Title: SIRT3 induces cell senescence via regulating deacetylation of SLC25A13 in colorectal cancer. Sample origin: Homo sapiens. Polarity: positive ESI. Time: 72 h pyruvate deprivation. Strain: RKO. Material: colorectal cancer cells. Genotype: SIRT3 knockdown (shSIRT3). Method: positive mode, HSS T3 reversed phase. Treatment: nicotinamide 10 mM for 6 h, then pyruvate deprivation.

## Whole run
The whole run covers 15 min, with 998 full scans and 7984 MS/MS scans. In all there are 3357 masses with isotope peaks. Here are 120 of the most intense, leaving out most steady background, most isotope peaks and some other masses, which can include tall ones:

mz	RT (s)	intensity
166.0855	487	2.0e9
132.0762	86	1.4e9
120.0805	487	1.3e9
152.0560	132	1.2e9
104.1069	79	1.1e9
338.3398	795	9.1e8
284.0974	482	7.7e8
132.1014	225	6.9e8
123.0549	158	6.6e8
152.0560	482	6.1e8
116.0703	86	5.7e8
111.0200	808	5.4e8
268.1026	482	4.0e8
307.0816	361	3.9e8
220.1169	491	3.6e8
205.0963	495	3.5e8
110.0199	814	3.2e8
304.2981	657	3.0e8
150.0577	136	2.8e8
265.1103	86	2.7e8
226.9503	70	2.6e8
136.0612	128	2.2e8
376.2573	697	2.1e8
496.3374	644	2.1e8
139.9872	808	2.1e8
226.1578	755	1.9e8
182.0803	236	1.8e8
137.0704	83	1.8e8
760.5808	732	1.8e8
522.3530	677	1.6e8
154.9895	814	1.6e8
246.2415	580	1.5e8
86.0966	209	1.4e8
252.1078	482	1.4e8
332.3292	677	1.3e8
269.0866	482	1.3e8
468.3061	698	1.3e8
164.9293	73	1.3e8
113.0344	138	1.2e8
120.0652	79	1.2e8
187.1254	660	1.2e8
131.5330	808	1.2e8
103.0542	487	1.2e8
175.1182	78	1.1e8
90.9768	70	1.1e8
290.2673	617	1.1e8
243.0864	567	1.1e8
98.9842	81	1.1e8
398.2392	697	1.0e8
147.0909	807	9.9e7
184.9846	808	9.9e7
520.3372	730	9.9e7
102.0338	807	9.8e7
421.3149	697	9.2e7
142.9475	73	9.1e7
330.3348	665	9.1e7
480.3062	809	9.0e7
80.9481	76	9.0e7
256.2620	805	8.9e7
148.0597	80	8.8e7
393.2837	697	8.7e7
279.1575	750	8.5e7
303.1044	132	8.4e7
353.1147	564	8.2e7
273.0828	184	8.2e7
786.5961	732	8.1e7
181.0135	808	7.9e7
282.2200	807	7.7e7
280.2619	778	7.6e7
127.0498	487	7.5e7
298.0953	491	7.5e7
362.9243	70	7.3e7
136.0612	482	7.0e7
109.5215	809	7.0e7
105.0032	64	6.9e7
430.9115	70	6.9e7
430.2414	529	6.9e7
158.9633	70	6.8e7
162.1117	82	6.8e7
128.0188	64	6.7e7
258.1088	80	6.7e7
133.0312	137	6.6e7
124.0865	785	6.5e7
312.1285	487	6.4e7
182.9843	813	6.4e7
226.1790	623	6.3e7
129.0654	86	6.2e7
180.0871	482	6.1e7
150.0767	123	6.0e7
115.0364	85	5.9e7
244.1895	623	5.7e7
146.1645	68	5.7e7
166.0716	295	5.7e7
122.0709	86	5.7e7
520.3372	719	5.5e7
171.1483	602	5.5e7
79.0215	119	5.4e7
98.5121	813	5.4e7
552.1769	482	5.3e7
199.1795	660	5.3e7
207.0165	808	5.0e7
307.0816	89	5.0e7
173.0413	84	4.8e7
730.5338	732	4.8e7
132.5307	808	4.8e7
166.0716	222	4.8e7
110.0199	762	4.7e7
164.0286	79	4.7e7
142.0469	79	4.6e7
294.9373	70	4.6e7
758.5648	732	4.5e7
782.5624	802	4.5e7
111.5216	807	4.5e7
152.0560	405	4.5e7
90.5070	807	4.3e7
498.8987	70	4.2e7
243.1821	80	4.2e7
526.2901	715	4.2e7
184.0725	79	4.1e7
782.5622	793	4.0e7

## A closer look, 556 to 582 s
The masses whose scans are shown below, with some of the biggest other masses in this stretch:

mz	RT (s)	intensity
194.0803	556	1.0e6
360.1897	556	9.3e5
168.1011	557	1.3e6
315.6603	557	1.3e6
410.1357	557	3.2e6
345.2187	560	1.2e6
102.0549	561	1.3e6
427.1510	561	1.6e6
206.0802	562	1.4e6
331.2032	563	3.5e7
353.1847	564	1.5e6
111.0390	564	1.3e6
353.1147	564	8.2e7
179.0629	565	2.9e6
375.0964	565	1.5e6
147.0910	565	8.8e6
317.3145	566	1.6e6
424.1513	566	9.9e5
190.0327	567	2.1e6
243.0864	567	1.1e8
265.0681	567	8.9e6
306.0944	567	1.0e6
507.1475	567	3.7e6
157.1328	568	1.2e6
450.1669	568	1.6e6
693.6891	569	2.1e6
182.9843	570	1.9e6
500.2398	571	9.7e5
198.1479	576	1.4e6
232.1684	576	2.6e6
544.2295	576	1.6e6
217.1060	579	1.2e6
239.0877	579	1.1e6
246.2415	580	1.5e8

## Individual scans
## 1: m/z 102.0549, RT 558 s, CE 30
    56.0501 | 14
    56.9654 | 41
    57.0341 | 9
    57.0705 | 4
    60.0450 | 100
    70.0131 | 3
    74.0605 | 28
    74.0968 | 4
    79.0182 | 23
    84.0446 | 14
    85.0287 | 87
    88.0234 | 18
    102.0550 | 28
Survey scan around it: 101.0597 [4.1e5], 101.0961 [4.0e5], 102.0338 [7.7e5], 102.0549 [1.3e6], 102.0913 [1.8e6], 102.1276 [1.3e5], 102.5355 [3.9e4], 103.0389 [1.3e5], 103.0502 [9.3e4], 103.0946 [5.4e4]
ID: The ion is C4H8NO2+. Estimated probability 0.99.
Peaks: 102.0550 = precursor; 85.0287 = C4H5O2+ (NH3 lost); 84.0446 = C4H6NO+ (H2O lost); 74.0605 = C3H8NO+ (CO lost); 60.0450 = C2H6NO+ (C2H2O lost); 57.0341 = C3H5O+ (CH3NO lost); 56.0501 = C3H6N+ (CH2O2 lost)

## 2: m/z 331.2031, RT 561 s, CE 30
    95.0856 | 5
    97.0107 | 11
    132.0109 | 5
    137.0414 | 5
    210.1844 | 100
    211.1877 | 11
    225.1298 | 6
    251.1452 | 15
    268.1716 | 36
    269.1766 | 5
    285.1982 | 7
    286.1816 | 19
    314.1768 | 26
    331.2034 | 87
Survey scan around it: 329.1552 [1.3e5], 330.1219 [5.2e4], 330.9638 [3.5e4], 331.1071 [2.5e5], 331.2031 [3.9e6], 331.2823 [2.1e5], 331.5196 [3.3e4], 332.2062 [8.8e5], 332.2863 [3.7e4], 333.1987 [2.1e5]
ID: The ion is C16H31N2O3S+. Estimated probability 0.96.
Peaks: 331.2034 = precursor; 314.1768 = C16H28NO3S+ (NH3 lost); 285.1982 = C15H29N2OS+ (CH2O2 lost); 268.1716 = C15H26NOS+ (CH5NO2 lost); 251.1452 = C15H23OS+; 225.1298 = C13H21OS+; 210.1844 = C13H24NO+; 137.0414 = C8H9S+; 132.0109 = C4H6NO2S+; 97.0107 = C5H5S+; 95.0856 = C7H11+

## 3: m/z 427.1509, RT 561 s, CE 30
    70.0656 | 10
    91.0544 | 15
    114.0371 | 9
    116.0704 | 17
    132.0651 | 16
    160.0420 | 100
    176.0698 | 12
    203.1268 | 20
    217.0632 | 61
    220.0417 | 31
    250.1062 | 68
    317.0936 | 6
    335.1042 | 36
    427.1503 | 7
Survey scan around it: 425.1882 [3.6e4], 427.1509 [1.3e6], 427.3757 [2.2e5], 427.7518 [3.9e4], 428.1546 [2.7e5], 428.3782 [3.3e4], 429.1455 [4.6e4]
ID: Ranked ion formulas (unconfirmed): C19H27N2O7S+ 0.85. The first would be C19H26N2O7S as [M+H]+. If C19H27N2O7S+: assigned product ions: 335.1042 C16H19N2O4S+, 250.1062 C13H16NO4+, 220.0417 C11H10NO2S+, 217.0632 C8H13N2O3S+, 203.1268 C10H19O4+, 176.0698 C10H10NO2+, 160.0420 C6H10NO2S+, 132.0651 C5H10NO3+, 116.0704 C5H10NO2+, 114.0371 C5H8NS+, 91.0544 C7H7+, 70.0656 C4H8N+. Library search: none.

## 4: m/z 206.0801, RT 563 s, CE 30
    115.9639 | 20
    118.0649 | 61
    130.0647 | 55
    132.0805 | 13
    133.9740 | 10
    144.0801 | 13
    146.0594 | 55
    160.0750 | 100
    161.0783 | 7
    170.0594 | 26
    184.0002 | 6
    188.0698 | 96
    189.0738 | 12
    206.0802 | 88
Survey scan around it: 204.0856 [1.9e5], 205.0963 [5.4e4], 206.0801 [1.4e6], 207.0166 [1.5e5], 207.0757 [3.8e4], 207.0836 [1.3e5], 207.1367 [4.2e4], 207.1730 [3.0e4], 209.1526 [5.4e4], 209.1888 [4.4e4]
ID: Neutral formula C11H11NO3 ([M+H]+); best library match Indolelactic acid, SMILES O=C(O)C(O)Cc1c[nH]c2ccccc12.
Peaks: 206.0802 = precursor; 188.0698 = C11H10NO2+ (H2O lost); 170.0594 = C11H8NO+ (2 H2O lost); 160.0750 = C10H10NO+ (CH2O2 lost); 146.0594 = C9H8NO+ (C2H4O2 lost); 144.0801 = C10H10N+ (CH2O3 lost); 132.0805 = C9H10N+ from *Cc1c[nH]c2ccccc12; 130.0647 = C9H8N+ indolylmethyl (quinolinium); 118.0649 = C8H8N+ from *c1c[nH]c2ccccc12

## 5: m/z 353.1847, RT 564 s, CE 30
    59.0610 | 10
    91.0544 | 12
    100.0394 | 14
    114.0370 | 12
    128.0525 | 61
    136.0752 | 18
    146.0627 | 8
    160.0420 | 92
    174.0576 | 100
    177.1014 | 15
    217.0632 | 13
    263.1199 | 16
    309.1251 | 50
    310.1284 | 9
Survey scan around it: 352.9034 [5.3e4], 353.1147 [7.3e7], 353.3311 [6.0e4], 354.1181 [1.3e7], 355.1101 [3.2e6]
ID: The ion is C16H30N2NaO3S+. Estimated probability 0.94. Class: Carboxylic acids and derivatives. This ion alone may not settle the call.
Peaks: 217.0632 = C8H13N2O3S+; 177.1014 = C10H13N2O+; 174.0576 = C7H12NO2S+; 160.0420 = C6H10NO2S+; 146.0627 = C6H12NOS+; 136.0752 = C8H10NO+; 128.0525 = C6H10NS+; 114.0370 = C5H8NS+; 100.0394 = C4H6NO2+; 91.0544 = C7H7+; 59.0610 = C2H7N2+

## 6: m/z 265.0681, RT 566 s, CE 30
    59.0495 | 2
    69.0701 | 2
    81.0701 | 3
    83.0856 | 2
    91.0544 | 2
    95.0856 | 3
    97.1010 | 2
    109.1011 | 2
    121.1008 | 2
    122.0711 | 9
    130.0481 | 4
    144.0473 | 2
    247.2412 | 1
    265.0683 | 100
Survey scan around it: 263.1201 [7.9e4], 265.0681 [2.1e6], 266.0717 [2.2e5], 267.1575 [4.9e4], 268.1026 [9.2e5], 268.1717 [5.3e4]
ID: The ion is C12H10N4NaO2+. This ion alone may not settle the call.

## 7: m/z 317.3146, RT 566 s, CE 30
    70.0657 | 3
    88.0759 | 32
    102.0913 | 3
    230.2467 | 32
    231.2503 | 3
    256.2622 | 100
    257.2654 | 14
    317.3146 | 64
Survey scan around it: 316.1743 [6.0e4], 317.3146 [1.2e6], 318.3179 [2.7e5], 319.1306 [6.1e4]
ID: Formula only (level 4): C18H40N2O2, [M+H]+.
Peaks: 317.3146 = precursor; 256.2622 = C16H34NO+ (C2H7NO lost); 230.2467 = C14H32NO+ (C4H9NO lost); 88.0759 = C4H10NO+

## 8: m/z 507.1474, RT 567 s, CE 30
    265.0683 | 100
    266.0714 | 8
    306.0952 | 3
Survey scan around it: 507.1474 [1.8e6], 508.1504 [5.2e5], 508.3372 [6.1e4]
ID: Elutes with scan 6, and the two masses fit one molecule, C12H10N4O2, as [M+Na]+ there and [2M+Na]+ here. That would make the ion C24H20N8NaO4+.

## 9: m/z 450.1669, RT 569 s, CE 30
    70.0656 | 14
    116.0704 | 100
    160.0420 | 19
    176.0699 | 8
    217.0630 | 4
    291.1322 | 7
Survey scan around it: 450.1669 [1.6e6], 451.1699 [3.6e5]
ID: Likely formula C21H27N3O6S ([M+H]+, ion C21H28N3O6S+). Estimated probability 0.98. Class: Carboxylic acids and derivatives.
Possible structures for C21H27N3O6S [M+H]+ (probability): CC1(C)SC(C(NC(=O)Cc2ccccc2)C(=O)N2CCCC2C(=O)O)NC1C(=O)O (in silico): 0.23; something else: 0.77
Peaks: 176.0699 = C10H10NO2+; 160.0420 = C6H10NO2S+; 116.0704 = C5H10NO2+; 70.0656 = C4H8N+

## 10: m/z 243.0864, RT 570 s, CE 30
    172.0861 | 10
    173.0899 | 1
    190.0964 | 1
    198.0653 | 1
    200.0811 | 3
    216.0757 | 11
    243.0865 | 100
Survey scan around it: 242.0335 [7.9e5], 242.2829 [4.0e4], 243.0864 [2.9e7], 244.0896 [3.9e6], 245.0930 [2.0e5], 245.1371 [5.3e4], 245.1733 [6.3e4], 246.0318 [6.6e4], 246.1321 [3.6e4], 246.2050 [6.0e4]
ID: Appears at about the same time as scan 6, and the two masses fit one molecule, C12H10N4O2, as [M+Na]+ there and [M+H]+ here. [M+H]+, C12H10N4O2, Cc1cc2nc3[nH]c(=O)[nH]c(=O)c3nc2cc1C, lumichrome [level 2].
Peaks: 243.0865 = precursor; 216.0757 = C11H10N3O2+ (HCN lost); 200.0811 = C11H10N3O+ (HNCO lost); 198.0653 = C11H8N3O+ (CH3NO lost); 172.0861 = C10H10N3+ (C2HNO2 lost)

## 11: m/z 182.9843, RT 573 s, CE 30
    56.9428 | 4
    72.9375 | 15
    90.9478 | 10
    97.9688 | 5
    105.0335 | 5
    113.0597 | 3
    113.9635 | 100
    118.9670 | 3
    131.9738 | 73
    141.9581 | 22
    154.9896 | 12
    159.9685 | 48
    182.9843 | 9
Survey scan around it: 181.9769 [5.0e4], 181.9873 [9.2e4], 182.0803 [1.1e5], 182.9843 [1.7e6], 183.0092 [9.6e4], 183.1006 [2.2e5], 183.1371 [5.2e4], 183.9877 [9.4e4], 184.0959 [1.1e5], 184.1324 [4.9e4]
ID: Reads as inorganic or metal-containing ion. Estimated probability 0.80.

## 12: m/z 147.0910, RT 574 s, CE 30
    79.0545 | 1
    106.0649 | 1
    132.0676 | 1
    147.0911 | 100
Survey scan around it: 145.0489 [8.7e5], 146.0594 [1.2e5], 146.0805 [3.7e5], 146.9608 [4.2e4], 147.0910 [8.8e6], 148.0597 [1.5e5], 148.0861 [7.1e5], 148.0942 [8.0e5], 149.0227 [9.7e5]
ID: The ion is C9H11N2+. Estimated probability 1.00.
Peaks: 147.0911 = precursor; 132.0676 = C8H8N2+•; 106.0649 = C7H8N+ (C2H3N lost); 79.0545 = C6H7+ (C3H4N2 lost)

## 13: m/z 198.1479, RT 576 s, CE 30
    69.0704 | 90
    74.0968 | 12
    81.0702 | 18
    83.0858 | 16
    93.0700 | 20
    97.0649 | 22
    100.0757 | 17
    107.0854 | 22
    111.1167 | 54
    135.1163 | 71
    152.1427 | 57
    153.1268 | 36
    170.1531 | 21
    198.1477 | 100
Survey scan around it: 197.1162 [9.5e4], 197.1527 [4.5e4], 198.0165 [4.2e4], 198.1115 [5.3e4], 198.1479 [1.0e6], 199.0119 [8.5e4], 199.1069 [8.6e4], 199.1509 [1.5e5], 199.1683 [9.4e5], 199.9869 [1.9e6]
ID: The ion is C11H20NO2+. Estimated probability 1.00.
Peaks: 198.1477 = precursor; 170.1531 = C10H20NO+ (CO lost); 153.1268 = C10H17O+ (CH3NO lost); 152.1427 = C10H18N+ (CH2O2 lost); 135.1163 = C10H15+ (CH5NO2 lost); 111.1167 = C8H15+ (C3H5NO2 lost); 107.0854 = C8H11+ (C3H9NO2 lost); 100.0757 = C5H10NO+ (C6H10O lost); 97.0649 = C6H9O+; 93.0700 = C7H9+; 83.0858 = C6H11+; 81.0702 = C6H9+; 74.0968 = C4H12N+; 69.0704 = C5H9+

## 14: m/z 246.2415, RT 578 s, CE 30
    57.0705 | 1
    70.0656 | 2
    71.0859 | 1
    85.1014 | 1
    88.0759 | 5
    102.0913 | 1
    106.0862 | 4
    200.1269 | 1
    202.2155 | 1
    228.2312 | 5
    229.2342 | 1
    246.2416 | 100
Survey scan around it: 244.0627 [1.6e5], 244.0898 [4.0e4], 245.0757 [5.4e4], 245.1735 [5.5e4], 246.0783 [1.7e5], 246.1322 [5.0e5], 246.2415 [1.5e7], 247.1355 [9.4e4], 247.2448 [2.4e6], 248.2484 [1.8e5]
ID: The ion is C14H32NO2+. Estimated probability 1.00.
Peaks: 246.2416 = precursor; 228.2312 = C14H30NO+ (H2O lost); 202.2155 = C12H28NO+ (C2H4O lost); 85.1014 = C6H13+; 71.0859 = C5H11+; 57.0705 = C4H9+

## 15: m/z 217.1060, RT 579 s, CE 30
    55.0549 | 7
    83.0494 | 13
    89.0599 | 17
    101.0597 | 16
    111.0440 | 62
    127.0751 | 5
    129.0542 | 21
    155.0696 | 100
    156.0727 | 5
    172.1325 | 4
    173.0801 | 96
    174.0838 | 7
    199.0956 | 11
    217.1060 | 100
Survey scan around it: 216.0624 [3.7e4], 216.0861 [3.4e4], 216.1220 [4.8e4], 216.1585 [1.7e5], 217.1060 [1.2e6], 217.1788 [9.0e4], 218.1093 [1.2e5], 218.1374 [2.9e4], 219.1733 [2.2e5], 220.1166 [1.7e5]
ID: The ion is C10H17O5+. Estimated probability 0.99.
Peaks: 217.1060 = precursor; 199.0956 = C10H15O4+ (H2O lost); 173.0801 = C8H13O4+ (C2H4O lost); 155.0696 = C8H11O3+ (C2H6O2 lost); 129.0542 = C6H9O3+ (C4H8O2 lost); 127.0751 = C7H11O2+ (C3H6O3 lost); 111.0440 = C6H7O2+; 101.0597 = C5H9O2+; 89.0599 = C4H9O2+; 83.0494 = C5H7O+; 55.0549 = C4H7+

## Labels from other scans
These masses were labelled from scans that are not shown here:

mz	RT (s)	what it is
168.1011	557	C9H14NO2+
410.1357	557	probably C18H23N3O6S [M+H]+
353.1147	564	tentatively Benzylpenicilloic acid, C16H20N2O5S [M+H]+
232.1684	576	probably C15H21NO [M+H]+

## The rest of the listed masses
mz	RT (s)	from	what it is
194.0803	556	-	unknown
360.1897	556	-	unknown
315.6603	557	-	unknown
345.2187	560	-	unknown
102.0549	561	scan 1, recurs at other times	C4H8NO2+ (perhaps background, or a peak's tail)
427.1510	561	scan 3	unknown
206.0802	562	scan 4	putatively Indolelactic acid, C11H11NO3 [M+H]+
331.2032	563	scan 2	C16H31N2O3S+
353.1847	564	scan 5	probably C16H30N2NaO3S+
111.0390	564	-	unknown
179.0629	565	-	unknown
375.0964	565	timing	probably [M+Na]+ of the molecule that gives 353.1147 (tentatively Benzylpenicilloic acid)
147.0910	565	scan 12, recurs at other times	C9H11N2+ (perhaps background, or a peak's tail)
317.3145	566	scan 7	probably C18H40N2O2 [M+H]+
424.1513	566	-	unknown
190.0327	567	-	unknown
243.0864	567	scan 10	putatively lumichrome, C12H10N4O2 [M+H]+
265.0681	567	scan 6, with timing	probably [M+Na]+ of the molecule that gives 243.0864 (putatively lumichrome)
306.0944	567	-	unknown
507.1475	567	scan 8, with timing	probably [2M+Na]+ of the molecule that gives 243.0864 (putatively lumichrome)
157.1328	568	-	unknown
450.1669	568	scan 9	probably C21H27N3O6S [M+H]+
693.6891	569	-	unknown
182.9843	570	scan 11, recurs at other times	probably an inorganic or metal-containing ion (perhaps background, or a peak's tail)
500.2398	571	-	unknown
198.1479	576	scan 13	C11H20NO2+
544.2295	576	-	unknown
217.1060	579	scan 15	C10H17O5+
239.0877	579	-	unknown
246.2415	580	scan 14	C14H32NO2+

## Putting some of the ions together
- At 564 s, 2 masses probably come from one molecule, tentatively Benzylpenicilloic acid (C16H20N2O5S): 353.1147 [M+H]+ and 375.0964 [M+Na]+.
- At 567 s, 3 masses probably come from one molecule, putatively lumichrome (C12H10N4O2): 243.0864 [M+H]+, 265.0681 [M+Na]+ and 507.1475 [2M+Na]+.